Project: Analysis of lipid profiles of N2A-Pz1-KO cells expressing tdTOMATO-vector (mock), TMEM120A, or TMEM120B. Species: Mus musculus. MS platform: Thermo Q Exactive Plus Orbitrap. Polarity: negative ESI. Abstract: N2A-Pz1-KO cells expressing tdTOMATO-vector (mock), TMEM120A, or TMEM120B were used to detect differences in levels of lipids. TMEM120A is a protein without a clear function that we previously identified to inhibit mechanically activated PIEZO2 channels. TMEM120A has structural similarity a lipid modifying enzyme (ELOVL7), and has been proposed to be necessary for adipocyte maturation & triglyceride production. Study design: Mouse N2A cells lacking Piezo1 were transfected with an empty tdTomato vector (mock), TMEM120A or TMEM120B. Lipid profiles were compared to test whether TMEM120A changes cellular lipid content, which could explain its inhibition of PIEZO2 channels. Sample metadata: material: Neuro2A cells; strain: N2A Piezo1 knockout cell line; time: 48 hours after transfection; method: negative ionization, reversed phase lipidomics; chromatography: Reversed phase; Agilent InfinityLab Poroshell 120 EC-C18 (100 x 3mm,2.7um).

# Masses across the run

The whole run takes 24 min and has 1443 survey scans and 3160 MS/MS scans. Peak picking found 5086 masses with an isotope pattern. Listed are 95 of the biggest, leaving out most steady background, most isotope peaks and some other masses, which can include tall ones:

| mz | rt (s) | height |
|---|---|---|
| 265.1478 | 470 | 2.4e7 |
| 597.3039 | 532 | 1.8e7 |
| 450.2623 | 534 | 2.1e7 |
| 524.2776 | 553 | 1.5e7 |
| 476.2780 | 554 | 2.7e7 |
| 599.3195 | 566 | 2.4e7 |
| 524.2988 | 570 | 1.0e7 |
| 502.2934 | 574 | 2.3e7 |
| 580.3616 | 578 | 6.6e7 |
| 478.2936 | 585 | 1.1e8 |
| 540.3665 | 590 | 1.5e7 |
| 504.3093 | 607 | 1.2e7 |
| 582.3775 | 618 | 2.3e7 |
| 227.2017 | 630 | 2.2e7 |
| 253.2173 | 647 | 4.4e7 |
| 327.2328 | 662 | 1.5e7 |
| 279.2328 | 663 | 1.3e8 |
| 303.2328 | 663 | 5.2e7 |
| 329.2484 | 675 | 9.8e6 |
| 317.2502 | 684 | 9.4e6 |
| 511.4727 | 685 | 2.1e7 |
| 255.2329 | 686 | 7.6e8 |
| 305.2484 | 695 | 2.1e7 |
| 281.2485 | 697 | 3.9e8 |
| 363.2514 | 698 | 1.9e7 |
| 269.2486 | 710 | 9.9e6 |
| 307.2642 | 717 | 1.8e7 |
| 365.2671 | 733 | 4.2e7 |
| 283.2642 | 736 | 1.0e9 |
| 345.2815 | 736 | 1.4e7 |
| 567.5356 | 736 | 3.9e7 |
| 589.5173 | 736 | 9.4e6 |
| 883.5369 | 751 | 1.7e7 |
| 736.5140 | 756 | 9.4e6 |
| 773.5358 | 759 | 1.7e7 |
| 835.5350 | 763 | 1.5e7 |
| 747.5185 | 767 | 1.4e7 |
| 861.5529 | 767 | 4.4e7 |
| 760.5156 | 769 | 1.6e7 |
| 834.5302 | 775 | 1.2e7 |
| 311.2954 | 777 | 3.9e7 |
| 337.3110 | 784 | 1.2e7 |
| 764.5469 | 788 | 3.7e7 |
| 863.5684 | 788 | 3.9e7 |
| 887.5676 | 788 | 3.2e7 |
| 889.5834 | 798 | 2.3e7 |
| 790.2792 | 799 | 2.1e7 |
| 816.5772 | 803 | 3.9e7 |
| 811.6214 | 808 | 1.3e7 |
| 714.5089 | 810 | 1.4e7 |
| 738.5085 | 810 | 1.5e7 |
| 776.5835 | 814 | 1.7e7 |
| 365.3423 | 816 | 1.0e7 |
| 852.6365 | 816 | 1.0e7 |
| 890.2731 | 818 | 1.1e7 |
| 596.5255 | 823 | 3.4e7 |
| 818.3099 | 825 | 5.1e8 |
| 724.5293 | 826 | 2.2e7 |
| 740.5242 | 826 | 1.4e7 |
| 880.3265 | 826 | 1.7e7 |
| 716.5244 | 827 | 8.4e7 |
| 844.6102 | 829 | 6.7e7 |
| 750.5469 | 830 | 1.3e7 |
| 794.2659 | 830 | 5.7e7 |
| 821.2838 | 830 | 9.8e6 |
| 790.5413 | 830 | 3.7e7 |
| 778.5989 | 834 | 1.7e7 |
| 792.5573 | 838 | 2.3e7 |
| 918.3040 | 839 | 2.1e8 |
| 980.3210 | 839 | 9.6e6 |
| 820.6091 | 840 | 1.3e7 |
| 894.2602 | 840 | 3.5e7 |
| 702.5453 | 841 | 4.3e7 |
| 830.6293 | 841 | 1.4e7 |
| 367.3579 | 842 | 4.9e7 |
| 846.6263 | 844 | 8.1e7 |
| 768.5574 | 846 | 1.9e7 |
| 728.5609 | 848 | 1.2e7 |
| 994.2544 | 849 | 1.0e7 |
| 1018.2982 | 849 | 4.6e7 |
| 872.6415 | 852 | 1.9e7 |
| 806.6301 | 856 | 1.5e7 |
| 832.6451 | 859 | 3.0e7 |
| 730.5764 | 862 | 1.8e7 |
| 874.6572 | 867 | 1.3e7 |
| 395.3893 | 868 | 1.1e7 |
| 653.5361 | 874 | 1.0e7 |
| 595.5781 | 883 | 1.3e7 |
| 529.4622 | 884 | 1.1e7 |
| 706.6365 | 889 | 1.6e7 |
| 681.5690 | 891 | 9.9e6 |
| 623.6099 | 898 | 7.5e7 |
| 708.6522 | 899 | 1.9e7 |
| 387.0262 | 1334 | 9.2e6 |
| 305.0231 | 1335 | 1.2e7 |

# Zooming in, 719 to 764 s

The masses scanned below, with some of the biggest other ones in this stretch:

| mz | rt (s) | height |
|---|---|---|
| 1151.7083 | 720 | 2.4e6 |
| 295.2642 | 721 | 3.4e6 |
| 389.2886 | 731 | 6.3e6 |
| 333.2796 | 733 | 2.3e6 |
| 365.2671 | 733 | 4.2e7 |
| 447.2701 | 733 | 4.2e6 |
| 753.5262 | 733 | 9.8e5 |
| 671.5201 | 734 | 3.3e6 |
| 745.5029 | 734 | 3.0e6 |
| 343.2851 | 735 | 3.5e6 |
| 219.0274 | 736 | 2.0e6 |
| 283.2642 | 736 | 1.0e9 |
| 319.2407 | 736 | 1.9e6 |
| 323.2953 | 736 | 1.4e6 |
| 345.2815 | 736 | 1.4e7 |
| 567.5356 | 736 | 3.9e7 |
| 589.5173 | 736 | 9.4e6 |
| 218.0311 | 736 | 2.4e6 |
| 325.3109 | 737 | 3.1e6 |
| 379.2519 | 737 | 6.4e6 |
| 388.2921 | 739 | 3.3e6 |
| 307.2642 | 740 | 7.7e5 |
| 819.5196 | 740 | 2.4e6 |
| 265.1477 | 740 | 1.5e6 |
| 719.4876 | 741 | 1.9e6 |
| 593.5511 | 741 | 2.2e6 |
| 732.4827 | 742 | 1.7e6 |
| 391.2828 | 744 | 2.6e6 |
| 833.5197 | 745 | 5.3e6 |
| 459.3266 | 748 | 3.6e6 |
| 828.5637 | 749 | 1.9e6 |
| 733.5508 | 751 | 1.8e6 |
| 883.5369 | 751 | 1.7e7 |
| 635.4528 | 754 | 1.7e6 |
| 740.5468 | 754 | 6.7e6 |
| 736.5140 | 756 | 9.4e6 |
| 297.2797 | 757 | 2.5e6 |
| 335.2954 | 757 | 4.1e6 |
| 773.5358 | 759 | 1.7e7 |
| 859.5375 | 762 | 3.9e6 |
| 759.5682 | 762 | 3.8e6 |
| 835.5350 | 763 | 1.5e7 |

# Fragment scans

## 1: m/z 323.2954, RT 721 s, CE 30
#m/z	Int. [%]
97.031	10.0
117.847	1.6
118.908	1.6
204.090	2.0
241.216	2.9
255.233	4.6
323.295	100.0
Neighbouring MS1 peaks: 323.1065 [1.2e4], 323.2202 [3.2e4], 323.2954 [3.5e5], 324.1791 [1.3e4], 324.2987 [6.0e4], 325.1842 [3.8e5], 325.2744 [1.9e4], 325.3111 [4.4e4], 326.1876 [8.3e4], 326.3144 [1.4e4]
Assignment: Best ion formula, uncertain: C21H39O2-. This scan alone may not settle the call.
Peak formulas, by exact mass:
- 97.031 C5H5O2-
- 241.216 C15H29O2-
- 255.233 C16H31O2-
- 323.295 precursor

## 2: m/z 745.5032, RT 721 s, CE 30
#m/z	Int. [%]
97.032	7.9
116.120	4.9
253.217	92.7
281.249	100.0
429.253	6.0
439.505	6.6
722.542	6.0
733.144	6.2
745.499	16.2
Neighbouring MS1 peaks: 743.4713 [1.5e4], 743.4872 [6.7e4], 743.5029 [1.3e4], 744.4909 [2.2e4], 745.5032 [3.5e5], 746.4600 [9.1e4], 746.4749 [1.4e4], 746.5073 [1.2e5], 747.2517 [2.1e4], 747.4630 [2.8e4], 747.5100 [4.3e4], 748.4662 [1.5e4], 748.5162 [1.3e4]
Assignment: Ion formula C40H74O10P-; adduct and structure open. Likely class: Glycerophospholipids.
Peak formulas, by exact mass:
- 253.217 C16H29O2-
- 281.249 C18H33O2-
- 745.499 precursor

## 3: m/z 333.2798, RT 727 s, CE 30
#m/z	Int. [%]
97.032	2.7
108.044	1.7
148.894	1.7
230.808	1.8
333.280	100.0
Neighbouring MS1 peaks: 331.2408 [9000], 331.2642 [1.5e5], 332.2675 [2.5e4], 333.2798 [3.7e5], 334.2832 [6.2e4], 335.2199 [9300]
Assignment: Best ion formula, uncertain: C20H38NaO2-. Another ion of the same compound would help confirm this.

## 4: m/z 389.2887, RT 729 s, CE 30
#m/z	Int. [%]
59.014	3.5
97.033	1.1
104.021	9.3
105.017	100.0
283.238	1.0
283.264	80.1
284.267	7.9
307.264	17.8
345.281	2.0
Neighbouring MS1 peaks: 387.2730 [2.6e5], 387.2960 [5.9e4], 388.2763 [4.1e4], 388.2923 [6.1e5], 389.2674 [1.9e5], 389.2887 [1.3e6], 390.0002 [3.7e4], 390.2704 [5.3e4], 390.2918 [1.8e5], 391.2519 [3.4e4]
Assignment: Best ion formula, uncertain: C21H41O6-. Another ion of the same compound would help confirm this. Much of the strong signal is not assigned to this ion.

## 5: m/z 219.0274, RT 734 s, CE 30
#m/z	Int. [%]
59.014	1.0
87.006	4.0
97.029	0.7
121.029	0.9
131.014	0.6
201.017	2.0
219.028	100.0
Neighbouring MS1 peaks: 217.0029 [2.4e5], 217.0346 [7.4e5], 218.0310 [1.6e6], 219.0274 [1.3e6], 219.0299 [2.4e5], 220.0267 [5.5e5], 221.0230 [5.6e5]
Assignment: Neutral losses: H2O to 201.017. Low-mass fragments fit 59.014 C2H3O2-.

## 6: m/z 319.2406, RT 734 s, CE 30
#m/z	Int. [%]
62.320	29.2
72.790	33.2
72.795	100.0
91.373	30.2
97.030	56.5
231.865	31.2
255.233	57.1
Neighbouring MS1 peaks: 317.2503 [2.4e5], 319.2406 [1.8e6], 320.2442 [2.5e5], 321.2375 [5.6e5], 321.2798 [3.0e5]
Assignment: Best ion formula, uncertain: C18H36ClO2-. Much of the strong signal is not assigned to this ion.

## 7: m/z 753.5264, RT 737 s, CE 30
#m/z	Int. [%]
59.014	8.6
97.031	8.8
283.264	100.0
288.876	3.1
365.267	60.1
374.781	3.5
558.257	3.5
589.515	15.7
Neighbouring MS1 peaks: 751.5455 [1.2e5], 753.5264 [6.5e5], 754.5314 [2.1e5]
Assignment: Low-mass fragments fit 97.031 C5H5O2-, 59.014 C2H3O2-.

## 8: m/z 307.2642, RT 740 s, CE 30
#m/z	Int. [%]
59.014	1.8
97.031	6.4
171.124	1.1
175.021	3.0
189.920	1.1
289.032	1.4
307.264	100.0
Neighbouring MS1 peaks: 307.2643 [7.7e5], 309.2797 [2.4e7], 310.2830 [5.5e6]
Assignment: Ion C20H35O2-, likely [M-H]- of C20H36O2; structure open. This scan alone may not settle the call.
Peak formulas, by exact mass:
- 59.014 C2H3O2-
- 97.031 C5H5O2-
- 307.264 precursor

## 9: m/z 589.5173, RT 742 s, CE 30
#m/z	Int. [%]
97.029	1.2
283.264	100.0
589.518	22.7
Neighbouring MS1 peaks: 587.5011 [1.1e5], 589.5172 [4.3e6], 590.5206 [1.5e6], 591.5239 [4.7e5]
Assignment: Ion formula C36H70NaO4-; adduct and structure open. Another ion of the same compound would help confirm this.
Peak formulas, by exact mass:
- 283.264 C18H35O2-
- 589.518 precursor

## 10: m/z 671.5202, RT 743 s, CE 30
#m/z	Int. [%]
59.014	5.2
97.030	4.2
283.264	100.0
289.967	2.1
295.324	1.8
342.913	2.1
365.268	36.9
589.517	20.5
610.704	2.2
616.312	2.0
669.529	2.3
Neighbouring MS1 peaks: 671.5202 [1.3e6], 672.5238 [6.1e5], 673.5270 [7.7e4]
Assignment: Low-mass fragments fit 59.014 C2H3O2-. Tentative formulas, best first: C37H71N2O8- 0.12.

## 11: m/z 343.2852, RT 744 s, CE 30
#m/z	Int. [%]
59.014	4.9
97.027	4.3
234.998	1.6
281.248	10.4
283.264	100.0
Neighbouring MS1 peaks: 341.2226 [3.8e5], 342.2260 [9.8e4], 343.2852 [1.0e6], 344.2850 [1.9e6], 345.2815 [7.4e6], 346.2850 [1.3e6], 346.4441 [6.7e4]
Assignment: This mass peaks at the same time as that of scan 4, and together they fit one molecule, C20H40O4, as [M+HCOO]- there and [M-H]- here. The ion is then C20H39O4-.
Peak formulas, by exact mass:
- 59.014 C2H3O2-
- 281.248 C18H33O2-
- 283.264 C18H35O2-

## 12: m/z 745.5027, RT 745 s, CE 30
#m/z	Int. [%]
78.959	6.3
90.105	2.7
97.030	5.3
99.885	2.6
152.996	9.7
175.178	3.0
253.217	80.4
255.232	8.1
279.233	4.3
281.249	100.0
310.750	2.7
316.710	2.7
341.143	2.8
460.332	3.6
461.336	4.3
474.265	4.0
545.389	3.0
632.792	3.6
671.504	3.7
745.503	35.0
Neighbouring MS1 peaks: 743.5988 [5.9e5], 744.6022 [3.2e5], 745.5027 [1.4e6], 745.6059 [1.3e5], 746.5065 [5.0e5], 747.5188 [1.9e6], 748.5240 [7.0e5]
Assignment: Fragments are those of a phosphatidylglycerol (or its isomer BMP). Mass fits PG 16:1_18:1, C40H75O10P, as [M-H]-.
Peak formulas, by exact mass:
- 78.959 O3P-
- 97.030 C5H5O2-
- 152.996 C3H6O5P-
- 253.217 C16H29O2-
- 255.232 C16H31O2-
- 279.233 C18H31O2-
- 281.249 C18H33O2-
- 745.503 precursor

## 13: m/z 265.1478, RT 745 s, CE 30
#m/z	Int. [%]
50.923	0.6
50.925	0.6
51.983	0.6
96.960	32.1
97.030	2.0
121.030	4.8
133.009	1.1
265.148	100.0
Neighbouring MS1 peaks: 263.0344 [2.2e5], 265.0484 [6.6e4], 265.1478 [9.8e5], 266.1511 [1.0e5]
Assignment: Likely Dodecyl sulfate, CCCCCCCCCCCCOS(=O)(=O)O or a close isomer (C12H26O4S, [M-H]-). Likely class: Organic sulfuric acids and derivatives.
Peak formulas, by exact mass:
- 96.960 HO4S-
- 97.030 C5H5O2-
- 265.148 precursor

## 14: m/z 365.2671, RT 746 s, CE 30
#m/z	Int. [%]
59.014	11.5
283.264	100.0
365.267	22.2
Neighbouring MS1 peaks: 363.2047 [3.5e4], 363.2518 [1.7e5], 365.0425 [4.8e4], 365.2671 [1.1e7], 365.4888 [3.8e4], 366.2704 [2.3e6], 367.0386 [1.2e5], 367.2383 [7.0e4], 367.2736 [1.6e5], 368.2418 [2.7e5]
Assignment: This mass peaks at the same time as that of scan 4, and the two masses fit one molecule, C20H40O4, as [M+HCOO]- there and [M+Na-2H]- here. The ion is then C20H38NaO4-.
Peak formulas, by exact mass:
- 59.014 C2H3O2-
- 283.264 C18H35O2-
- 365.267 precursor

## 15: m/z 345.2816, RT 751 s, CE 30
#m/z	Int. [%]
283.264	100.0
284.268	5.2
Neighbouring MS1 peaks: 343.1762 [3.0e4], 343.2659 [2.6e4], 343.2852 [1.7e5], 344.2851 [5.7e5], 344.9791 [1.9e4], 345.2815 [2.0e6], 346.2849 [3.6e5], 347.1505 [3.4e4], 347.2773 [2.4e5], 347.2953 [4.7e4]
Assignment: Best ion formula, uncertain: C20H39O4-. The selected precursor is its M+2 isotope peak.

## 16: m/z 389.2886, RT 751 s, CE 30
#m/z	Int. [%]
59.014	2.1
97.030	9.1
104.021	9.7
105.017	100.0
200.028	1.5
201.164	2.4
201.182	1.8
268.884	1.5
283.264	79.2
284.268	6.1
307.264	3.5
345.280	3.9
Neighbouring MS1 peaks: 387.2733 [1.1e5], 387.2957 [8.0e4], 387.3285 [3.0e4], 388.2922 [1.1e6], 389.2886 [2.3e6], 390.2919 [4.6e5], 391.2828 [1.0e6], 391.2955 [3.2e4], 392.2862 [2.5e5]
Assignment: Best ion formula, uncertain: C21H41O6-. Another ion of the same compound would help confirm this. Much of the strong signal is not assigned to this ion.

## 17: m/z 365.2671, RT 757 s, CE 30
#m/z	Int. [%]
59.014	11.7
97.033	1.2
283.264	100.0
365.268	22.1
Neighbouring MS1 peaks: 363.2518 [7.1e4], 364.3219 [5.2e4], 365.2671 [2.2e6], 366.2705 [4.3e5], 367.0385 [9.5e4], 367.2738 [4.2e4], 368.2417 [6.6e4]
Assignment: This mass peaks at the same time as that of scan 4, and together they fit one molecule, C20H40O4, as [M+HCOO]- there and [M+Na-2H]- here. The ion is then C20H38NaO4-.
Peak formulas, by exact mass:
- 59.014 C2H3O2-
- 283.264 C18H35O2-
- 365.268 precursor

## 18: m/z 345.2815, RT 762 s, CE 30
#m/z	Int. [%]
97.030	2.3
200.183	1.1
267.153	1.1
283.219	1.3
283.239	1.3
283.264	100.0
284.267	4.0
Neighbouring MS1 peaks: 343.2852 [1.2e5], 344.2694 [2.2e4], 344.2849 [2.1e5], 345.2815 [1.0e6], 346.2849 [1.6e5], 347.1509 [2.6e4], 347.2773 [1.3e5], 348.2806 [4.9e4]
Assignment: Tentative formulas, best first: C23H37O2- 0.74; C20H41O2S- 0.10. Top candidate: [M-H]- of C23H38O2.

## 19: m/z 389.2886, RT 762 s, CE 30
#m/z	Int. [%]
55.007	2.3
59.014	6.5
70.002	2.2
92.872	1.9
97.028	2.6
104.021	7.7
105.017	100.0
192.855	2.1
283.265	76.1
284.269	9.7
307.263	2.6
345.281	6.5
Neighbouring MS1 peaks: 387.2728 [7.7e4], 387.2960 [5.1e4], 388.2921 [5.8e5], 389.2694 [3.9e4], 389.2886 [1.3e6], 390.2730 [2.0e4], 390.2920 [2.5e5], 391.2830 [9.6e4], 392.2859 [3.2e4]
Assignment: Low-mass fragments fit 59.014 C2H3O2-.

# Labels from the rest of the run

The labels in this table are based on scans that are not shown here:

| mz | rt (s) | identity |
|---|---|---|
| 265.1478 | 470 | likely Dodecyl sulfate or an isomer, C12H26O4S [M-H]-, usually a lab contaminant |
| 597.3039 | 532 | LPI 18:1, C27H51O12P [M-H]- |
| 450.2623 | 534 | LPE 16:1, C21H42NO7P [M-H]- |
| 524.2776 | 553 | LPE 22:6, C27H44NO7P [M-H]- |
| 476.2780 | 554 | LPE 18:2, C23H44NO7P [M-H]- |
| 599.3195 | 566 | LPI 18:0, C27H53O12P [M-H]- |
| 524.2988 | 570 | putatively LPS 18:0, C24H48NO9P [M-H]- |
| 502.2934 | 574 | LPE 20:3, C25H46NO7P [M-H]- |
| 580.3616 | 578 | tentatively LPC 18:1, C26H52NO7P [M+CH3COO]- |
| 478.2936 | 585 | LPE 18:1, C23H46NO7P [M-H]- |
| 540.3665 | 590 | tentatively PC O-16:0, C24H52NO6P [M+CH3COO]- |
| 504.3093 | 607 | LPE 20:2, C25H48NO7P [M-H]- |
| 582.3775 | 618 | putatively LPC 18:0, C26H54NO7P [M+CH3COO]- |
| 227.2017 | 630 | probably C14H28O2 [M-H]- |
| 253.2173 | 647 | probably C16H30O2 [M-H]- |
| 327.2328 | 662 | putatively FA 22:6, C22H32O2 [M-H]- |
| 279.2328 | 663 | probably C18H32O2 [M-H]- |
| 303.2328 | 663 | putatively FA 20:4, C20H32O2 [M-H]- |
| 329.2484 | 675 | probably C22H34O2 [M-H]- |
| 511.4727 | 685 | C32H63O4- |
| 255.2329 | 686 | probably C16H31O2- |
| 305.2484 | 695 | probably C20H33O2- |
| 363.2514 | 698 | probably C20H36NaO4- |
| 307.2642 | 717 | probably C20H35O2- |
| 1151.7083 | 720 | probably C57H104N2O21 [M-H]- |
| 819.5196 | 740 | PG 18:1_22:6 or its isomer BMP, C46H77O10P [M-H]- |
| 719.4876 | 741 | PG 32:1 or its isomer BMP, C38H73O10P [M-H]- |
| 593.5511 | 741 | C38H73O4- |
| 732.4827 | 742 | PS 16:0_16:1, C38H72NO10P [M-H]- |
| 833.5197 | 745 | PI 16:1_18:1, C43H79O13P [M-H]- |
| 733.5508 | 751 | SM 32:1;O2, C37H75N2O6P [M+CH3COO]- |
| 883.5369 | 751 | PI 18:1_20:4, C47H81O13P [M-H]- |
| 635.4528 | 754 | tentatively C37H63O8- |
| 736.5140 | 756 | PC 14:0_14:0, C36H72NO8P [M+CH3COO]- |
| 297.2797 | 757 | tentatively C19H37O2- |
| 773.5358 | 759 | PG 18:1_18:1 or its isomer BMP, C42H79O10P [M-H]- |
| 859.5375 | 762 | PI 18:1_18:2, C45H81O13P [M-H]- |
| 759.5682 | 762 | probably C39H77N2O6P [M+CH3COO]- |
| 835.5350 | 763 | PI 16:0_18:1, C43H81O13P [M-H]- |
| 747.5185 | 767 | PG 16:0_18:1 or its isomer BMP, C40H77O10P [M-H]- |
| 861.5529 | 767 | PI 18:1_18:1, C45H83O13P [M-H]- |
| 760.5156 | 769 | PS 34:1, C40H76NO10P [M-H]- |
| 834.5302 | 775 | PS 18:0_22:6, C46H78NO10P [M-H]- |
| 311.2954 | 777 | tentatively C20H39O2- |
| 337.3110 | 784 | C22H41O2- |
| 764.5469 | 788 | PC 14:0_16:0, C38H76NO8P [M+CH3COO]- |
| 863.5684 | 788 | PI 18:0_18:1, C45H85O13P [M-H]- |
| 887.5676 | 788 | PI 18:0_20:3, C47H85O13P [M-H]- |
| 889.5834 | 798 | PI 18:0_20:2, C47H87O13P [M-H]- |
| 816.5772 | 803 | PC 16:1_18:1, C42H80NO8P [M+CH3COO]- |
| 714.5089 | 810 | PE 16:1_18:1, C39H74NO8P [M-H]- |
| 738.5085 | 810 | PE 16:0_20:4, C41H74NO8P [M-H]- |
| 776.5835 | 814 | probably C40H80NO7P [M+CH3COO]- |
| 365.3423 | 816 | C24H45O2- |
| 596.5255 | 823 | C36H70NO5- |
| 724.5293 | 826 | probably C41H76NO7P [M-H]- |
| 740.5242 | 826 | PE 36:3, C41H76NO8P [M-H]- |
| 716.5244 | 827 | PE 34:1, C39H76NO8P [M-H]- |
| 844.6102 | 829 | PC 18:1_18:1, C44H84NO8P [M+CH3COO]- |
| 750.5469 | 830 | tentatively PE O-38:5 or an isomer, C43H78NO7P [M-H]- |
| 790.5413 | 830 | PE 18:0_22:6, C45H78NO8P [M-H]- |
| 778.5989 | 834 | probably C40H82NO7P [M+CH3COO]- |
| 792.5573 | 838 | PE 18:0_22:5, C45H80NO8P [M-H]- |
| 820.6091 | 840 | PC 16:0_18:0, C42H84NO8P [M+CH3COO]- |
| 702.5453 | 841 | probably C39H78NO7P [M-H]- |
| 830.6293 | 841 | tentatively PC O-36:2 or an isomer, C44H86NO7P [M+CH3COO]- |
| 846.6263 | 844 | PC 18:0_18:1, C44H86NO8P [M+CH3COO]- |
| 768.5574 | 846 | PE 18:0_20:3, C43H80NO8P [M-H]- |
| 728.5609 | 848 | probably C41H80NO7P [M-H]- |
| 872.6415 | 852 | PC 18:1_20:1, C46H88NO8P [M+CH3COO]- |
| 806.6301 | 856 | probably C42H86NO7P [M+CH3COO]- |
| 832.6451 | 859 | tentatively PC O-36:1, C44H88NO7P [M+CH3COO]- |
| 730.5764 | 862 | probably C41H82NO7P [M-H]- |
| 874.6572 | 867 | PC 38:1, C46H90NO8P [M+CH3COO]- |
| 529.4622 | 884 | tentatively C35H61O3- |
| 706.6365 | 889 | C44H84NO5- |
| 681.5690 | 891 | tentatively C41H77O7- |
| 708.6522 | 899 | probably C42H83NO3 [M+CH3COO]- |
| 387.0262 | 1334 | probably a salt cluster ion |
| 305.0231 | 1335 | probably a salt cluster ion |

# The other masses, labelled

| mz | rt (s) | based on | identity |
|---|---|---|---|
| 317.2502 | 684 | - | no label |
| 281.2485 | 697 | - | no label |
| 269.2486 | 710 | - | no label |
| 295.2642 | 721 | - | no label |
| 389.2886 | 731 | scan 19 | no label |
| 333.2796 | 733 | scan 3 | tentatively C20H38NaO2- |
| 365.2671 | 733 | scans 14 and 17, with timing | probably [M-H+CH3COONa]- of the molecule that gives 343.2851 (C18H36O2) |
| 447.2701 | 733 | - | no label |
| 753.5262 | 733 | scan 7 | no label |
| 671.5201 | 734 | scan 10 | no label |
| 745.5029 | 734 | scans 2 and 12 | PG 16:1_18:1 or its isomer BMP, C40H75O10P [M-H]- |
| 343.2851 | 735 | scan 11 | C20H39O4-, which with 365.2671, 567.5356 and 589.5173 fits [M+CH3COO]- of C18H36O2 |
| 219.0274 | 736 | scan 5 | no label |
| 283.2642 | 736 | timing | probably [M-H]- of the molecule that gives 319.2407 (tentatively C18H36O2) |
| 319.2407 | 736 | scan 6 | tentatively C18H36ClO2- (the spectrum may be mixed), which with 283.2642 fits [M+Cl]- of C18H36O2 |
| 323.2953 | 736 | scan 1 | tentatively C21H39O2- |
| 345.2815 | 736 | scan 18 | no label |
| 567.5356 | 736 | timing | probably [2M-H]- of the molecule that gives 343.2851 (C18H36O2) |
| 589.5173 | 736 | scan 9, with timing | probably [2M+Na-2H]- of the molecule that gives 343.2851 (C18H36O2) |
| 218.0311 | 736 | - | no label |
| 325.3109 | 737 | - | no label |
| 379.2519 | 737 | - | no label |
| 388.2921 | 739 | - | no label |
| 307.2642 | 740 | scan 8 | probably C20H36O2 [M-H]- |
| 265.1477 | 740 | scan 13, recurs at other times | likely Dodecyl sulfate or an isomer, C12H26O4S [M-H]-, usually a lab contaminant (perhaps background, or a peak's tail) |
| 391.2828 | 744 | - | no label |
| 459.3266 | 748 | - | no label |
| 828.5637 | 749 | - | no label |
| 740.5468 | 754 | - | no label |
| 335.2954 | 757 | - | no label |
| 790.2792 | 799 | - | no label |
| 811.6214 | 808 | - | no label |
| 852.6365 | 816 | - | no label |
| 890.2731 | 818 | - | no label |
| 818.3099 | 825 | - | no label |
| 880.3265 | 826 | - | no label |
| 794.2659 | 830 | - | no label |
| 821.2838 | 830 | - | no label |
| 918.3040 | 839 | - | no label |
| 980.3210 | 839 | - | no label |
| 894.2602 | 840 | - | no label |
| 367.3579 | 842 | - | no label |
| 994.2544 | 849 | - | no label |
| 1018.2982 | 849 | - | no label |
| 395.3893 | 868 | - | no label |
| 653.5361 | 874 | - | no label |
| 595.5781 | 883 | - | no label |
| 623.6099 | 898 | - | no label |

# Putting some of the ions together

- At 735 s, 4 masses probably come from one molecule, C18H36O2: 343.2851 [M+CH3COO]-, 365.2671 [M-H+CH3COONa]-, 567.5356 [2M-H]- and 589.5173 [2M+Na-2H]-.
- At 736 s, 2 masses probably come from one molecule, C18H36O2: 319.2407 [M+Cl]- and 283.2642 [M-H]-.